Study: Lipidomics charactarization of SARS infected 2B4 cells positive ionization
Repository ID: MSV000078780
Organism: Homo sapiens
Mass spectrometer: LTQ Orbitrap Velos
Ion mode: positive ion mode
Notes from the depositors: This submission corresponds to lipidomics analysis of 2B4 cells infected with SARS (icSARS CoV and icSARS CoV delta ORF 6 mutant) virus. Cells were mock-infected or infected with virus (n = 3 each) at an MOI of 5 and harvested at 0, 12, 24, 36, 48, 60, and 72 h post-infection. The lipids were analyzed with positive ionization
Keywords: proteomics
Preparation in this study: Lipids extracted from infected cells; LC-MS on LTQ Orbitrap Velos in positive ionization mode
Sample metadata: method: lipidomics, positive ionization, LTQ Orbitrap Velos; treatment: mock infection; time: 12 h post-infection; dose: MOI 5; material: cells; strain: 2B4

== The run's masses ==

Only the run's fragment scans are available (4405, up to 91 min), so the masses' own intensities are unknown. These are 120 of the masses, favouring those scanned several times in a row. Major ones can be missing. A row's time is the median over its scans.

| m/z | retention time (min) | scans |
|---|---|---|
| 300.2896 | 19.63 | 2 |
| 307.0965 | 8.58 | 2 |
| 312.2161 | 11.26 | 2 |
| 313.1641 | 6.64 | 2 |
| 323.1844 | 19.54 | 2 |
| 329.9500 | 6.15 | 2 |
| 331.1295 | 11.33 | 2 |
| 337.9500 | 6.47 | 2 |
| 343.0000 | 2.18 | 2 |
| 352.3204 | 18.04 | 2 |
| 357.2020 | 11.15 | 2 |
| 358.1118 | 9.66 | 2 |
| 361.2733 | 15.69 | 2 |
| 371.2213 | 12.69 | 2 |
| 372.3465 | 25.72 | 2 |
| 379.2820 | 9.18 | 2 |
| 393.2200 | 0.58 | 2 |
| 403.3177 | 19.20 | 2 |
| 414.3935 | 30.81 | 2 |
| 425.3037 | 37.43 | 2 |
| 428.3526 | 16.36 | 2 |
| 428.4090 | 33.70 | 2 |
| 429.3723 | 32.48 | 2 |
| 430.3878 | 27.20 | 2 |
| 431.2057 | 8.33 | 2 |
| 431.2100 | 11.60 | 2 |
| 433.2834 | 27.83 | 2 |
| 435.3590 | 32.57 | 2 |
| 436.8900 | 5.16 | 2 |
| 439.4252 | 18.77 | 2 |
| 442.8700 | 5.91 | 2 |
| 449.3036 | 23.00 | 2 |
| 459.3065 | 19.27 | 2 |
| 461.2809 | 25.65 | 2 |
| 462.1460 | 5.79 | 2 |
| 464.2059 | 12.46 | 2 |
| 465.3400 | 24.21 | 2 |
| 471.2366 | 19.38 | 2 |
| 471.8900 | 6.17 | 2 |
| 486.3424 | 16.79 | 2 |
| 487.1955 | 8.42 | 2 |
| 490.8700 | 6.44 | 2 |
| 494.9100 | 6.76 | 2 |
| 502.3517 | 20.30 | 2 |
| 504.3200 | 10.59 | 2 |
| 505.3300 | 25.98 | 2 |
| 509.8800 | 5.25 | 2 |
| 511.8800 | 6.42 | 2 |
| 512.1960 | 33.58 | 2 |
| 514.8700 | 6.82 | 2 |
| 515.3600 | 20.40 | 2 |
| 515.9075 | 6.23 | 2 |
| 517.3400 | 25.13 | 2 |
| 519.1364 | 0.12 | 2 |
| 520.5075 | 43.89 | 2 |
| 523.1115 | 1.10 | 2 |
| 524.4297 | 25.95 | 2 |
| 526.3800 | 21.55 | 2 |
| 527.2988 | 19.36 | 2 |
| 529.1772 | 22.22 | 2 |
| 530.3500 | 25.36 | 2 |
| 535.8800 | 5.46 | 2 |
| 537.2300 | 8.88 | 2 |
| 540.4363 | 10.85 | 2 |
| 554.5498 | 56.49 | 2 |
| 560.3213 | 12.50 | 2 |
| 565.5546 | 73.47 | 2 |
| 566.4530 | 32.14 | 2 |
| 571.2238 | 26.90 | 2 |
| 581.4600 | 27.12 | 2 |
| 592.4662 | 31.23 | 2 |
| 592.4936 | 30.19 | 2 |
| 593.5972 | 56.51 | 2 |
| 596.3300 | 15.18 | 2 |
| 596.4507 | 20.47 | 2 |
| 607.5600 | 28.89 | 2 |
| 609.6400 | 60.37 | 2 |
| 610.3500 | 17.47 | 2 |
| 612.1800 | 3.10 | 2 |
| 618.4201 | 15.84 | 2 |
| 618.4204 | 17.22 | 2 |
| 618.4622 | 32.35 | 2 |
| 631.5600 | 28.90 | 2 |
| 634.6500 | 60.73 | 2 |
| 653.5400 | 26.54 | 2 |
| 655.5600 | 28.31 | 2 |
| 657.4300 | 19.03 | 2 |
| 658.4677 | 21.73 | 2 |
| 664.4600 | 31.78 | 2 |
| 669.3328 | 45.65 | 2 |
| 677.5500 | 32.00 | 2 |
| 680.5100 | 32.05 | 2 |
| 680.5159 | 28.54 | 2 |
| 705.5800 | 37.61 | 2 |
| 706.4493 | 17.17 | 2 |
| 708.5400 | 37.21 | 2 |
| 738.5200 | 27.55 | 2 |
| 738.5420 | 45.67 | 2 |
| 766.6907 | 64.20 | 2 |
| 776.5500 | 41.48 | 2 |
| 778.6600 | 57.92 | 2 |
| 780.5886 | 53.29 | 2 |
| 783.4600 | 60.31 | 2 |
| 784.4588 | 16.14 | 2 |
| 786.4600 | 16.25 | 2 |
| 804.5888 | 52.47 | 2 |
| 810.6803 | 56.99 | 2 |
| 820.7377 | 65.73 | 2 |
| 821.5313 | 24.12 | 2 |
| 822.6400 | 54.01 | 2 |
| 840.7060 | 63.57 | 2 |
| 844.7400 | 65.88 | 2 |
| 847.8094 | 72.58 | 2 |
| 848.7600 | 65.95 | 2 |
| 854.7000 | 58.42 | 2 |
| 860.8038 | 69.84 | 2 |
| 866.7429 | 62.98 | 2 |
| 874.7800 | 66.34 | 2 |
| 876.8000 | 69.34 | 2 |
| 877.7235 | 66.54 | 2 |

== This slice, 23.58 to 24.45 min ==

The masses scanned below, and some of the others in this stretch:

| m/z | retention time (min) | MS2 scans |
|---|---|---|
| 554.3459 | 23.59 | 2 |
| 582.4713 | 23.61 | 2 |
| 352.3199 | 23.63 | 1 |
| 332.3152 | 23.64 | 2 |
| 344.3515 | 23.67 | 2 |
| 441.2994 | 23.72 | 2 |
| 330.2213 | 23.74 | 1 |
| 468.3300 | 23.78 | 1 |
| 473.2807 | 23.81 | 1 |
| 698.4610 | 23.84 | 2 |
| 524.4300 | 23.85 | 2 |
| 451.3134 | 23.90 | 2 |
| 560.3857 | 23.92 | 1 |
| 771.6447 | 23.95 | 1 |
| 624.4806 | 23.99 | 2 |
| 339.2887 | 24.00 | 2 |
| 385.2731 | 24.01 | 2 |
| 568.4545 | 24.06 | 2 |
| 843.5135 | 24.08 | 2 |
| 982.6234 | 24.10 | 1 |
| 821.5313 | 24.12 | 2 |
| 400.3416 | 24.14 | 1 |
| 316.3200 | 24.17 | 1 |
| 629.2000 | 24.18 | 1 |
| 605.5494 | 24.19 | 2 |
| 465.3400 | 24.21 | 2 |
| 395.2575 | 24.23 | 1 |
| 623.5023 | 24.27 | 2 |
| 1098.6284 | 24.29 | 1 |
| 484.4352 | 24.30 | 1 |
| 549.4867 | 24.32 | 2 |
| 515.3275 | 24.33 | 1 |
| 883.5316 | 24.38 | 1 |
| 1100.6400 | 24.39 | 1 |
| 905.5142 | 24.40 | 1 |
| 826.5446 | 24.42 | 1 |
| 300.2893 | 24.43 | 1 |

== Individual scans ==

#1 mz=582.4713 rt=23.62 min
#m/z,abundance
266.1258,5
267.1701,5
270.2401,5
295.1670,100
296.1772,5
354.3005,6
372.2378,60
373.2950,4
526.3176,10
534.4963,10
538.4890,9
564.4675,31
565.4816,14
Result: Tentative composition C34H64NO6+.

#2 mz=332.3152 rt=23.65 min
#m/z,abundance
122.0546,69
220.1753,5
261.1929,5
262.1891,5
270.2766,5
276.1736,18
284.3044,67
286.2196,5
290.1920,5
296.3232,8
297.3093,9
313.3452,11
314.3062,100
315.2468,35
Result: Tentative composition C19H42NO3+. Much of the strong signal is not assigned to this ion.

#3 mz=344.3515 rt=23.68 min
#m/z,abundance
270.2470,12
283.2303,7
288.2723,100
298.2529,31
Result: The ion is C21H46NO2+. This scan alone may not settle the call. Much of the strong signal is not assigned to this ion.

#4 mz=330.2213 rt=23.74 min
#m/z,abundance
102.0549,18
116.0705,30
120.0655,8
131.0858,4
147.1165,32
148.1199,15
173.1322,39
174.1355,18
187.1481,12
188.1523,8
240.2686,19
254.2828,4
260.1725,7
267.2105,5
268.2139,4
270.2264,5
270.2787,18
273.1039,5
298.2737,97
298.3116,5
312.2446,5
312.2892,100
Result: Low-mass fragments fit 173.1322 C13H17+, 147.1165 C11H15+, 120.0655 C4H10NO3+, 116.0705 C5H10NO2+, 102.0549 C4H8NO2+.

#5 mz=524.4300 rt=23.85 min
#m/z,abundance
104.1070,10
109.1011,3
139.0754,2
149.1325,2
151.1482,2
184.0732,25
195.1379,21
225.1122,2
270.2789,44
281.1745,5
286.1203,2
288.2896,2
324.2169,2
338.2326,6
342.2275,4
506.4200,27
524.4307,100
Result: Mass differences fit H2O to 506.4200. Low-mass fragments fit 149.1325 C11H17+, 109.1011 C8H13+, 104.1070 C5H14NO+.

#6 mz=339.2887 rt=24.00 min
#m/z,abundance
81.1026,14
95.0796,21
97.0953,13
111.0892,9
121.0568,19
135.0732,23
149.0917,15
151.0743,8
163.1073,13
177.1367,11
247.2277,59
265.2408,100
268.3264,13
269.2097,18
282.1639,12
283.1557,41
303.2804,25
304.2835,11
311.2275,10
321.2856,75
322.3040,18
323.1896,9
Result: Tentative composition C21H39O3+. Much of the strong signal is not assigned to this ion.

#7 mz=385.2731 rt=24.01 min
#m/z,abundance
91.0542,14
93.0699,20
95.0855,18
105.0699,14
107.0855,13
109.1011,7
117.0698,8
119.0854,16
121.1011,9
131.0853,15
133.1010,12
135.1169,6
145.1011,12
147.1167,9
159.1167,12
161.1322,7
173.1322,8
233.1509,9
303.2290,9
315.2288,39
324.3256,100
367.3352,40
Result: Tentative composition C25H37O3+.

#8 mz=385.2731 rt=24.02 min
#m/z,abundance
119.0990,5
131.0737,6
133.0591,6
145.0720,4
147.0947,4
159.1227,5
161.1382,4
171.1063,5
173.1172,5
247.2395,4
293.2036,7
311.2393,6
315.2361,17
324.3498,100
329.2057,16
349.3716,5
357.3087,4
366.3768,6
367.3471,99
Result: Tentative composition C25H37O3+. This scan alone may not settle the call. Much of the strong signal is not assigned to this ion.

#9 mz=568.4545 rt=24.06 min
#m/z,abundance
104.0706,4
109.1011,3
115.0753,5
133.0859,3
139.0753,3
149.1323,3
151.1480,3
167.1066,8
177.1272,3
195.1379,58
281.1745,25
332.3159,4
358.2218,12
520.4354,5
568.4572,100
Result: Tentative composition C33H62NO6+. Confidence 0.54.
Peaks:
  104.0706: C4H10NO2+
  109.1011: C8H13+
  115.0753: C6H11O2+
  139.0753: C8H11O2+
  149.1323: C11H17+
  151.1480: C11H19+
  167.1066: C10H15O2+
  177.1272: C12H17O+
  195.1379: C12H19O2+
  281.1745: C16H25O4+
  332.3159: C19H42NO3+
  358.2218: C18H32NO6+
  520.4354: C32H58NO4+ (loss of CH4O2)
  568.4572: C33H62NO6+ precursor

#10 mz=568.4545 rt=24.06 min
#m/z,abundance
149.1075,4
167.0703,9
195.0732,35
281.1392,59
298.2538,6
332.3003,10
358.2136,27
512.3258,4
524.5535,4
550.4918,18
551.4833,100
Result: Tentative composition C33H62NO6+. This scan alone may not settle the call.

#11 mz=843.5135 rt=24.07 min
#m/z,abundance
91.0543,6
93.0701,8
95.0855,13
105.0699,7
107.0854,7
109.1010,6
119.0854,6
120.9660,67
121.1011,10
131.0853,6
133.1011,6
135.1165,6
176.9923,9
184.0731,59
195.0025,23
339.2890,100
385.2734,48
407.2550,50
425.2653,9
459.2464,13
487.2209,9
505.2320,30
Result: Low-mass fragments fit 135.1165 C10H15+, 133.1011 C10H13+, 131.0853 C10H11+, 121.1011 C9H13+, 119.0854 C9H11+, 109.1010 C8H13+, 107.0854 C8H11+, 105.0699 C8H9+, 95.0855 C7H11+, 93.0701 C7H9+, 91.0543 C7H7+.

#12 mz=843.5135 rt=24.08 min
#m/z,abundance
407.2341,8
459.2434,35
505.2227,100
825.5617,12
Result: Tentative composition C46H77NaO10P+. This scan alone may not settle the call.

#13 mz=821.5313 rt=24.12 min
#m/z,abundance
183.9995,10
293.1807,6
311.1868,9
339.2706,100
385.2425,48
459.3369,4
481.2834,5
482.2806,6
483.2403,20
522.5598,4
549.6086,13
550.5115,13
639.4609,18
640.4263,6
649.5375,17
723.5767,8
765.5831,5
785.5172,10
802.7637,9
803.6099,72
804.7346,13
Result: Tentative composition C46H78O10P+. This scan alone may not settle the call.

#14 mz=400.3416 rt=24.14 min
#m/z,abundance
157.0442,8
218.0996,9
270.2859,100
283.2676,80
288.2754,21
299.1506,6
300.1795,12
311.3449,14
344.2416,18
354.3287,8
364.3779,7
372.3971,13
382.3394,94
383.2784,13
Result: Tentative composition C23H46NO4+. Much of the strong signal is not assigned to this ion.

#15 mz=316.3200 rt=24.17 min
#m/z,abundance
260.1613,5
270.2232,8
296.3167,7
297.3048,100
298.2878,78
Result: The ion is C19H42NO2+.

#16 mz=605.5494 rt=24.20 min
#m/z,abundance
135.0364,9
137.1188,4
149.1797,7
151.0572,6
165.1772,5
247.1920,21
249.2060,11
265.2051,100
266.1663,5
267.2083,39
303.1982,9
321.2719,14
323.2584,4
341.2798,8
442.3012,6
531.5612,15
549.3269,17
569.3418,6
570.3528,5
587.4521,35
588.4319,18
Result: The ion is C39H73O4+. This scan alone may not settle the call.

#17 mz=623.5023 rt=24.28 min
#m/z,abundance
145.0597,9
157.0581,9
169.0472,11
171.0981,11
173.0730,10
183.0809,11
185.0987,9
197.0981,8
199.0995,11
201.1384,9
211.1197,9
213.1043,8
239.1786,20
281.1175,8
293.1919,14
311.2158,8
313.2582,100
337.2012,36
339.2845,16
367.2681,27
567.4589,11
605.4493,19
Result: The ion is C41H67O4+. This scan alone may not settle the call. Much of the strong signal is not assigned to this ion.

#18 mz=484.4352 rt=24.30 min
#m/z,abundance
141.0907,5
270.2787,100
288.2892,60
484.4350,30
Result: Tentative composition C29H58NO4+. Confidence 0.82.
Peaks:
  141.0907: C8H13O2+
  270.2787: C17H36NO+
  288.2892: C17H38NO2+
  484.4350: C29H58NO4+ precursor

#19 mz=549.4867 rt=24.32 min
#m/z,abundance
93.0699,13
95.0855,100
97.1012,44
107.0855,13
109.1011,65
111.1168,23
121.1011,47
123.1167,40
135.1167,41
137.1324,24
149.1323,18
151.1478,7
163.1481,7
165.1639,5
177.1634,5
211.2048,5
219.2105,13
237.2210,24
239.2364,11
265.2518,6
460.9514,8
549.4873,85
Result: The ion is C35H65O4+. Confidence 0.99. Class: Glycerolipids.
Peaks:
  93.0699: C7H9+
  95.0855: C7H11+
  97.1012: C7H13+
  107.0855: C8H11+
  109.1011: C8H13+
  111.1168: C8H15+
  121.1011: C9H13+
  123.1167: C9H15+
  135.1167: C10H15+
  137.1324: C10H17+
  149.1323: C11H17+
  151.1478: C11H19+
  163.1481: C12H19+
  165.1639: C12H21+
  177.1634: C13H21+
  211.2048: C14H27O+
  219.2105: C16H27+
  237.2210: C16H29O+
  239.2364: C16H31O+
  265.2518: C18H33O+
  549.4873: C35H65O4+ precursor

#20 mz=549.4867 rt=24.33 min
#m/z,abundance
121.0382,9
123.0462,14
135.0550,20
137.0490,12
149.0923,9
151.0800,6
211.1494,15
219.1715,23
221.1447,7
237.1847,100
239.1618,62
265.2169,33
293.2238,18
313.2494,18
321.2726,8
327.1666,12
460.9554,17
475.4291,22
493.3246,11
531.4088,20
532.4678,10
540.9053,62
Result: Tentative composition C35H65O4+.

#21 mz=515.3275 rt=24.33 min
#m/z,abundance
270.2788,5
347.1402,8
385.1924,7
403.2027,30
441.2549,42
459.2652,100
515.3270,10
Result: Tentative composition C31H48O4P+. Confidence 0.57.
Peaks:
  347.1402: C19H24O4P+
  385.1924: C23H30O3P+
  403.2027: C23H32O4P+
  441.2549: C27H38O3P+ (loss of C4H10O)
  459.2652: C27H40O4P+ (loss of C4H8)
  515.3270: C31H48O4P+ precursor

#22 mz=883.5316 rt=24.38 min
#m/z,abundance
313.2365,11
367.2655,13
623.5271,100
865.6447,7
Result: The ion is C47H80O13P+. This scan alone may not settle the call.

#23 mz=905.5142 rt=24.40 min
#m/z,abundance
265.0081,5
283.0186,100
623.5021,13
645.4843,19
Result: Lipid PI 38:6 (C47H79O13P, [M+Na]+); chains and positions are not fixed. Confidence 0.98.
Peaks:
  265.0081: C6H11NaO8P+
  283.0186: C6H13NaO9P+

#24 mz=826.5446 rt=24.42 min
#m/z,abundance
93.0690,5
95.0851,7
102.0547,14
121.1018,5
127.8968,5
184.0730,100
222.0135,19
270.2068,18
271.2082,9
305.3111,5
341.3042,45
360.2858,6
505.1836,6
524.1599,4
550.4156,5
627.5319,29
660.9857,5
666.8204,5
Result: Low-mass fragments fit 121.1018 C9H13+, 102.0547 C4H8NO2+, 95.0851 C7H11+.

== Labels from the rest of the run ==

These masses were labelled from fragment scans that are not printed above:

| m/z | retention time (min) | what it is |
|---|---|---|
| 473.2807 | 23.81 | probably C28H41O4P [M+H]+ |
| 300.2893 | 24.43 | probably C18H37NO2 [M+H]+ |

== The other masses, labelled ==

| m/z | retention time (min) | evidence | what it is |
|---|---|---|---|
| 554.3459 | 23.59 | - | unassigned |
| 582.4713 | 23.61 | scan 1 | tentatively C34H64NO6+ |
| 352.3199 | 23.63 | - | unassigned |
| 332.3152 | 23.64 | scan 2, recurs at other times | tentatively C19H42NO3+ (the spectrum may be mixed) (perhaps background, or a peak's tail) |
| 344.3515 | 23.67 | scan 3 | probably C21H46NO2+ (the spectrum may be mixed) |
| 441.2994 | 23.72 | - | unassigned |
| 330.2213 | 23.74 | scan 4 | unassigned |
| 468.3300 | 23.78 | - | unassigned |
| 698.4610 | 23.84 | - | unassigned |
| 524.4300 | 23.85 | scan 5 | unassigned |
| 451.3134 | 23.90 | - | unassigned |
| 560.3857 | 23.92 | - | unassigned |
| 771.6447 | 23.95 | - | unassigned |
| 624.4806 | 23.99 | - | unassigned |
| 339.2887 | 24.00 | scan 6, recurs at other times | tentatively C21H39O3+ (the spectrum may be mixed) (perhaps background, or a peak's tail) |
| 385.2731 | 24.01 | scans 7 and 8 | tentatively C25H37O3+ |
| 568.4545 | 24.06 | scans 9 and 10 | tentatively C33H62NO6+ |
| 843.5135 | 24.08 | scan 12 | tentatively C46H77NaO10P+ |
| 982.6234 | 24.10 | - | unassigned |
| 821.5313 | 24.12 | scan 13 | tentatively C46H78O10P+ |
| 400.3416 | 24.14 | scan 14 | tentatively C23H46NO4+ (the spectrum may be mixed) |
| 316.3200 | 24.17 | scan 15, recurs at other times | probably C19H42NO2+ (perhaps background, or a peak's tail) |
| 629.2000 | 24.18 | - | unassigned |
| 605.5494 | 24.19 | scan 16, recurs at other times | probably C39H73O4+ (perhaps background, or a peak's tail) |
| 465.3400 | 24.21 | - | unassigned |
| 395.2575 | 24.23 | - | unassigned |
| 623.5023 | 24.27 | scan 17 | probably C41H67O4+ (the spectrum may be mixed) |
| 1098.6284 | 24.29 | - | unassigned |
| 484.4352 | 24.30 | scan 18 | tentatively C29H58NO4+ |
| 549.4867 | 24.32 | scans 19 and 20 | C35H65O4+ |
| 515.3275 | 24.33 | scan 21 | tentatively C31H48O4P+ |
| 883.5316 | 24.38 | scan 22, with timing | probably [M+H]+ of the molecule that gives 905.5142 (PI 38:6) |
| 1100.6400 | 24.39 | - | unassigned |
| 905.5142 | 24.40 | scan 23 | PI 38:6, C47H79O13P [M+Na]+ |
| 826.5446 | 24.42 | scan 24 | unassigned |

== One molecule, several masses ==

- At 24.40 min, 2 masses probably come from one molecule, PI 38:6 (C47H79O13P): 905.5142 [M+Na]+ and 883.5316 [M+H]+.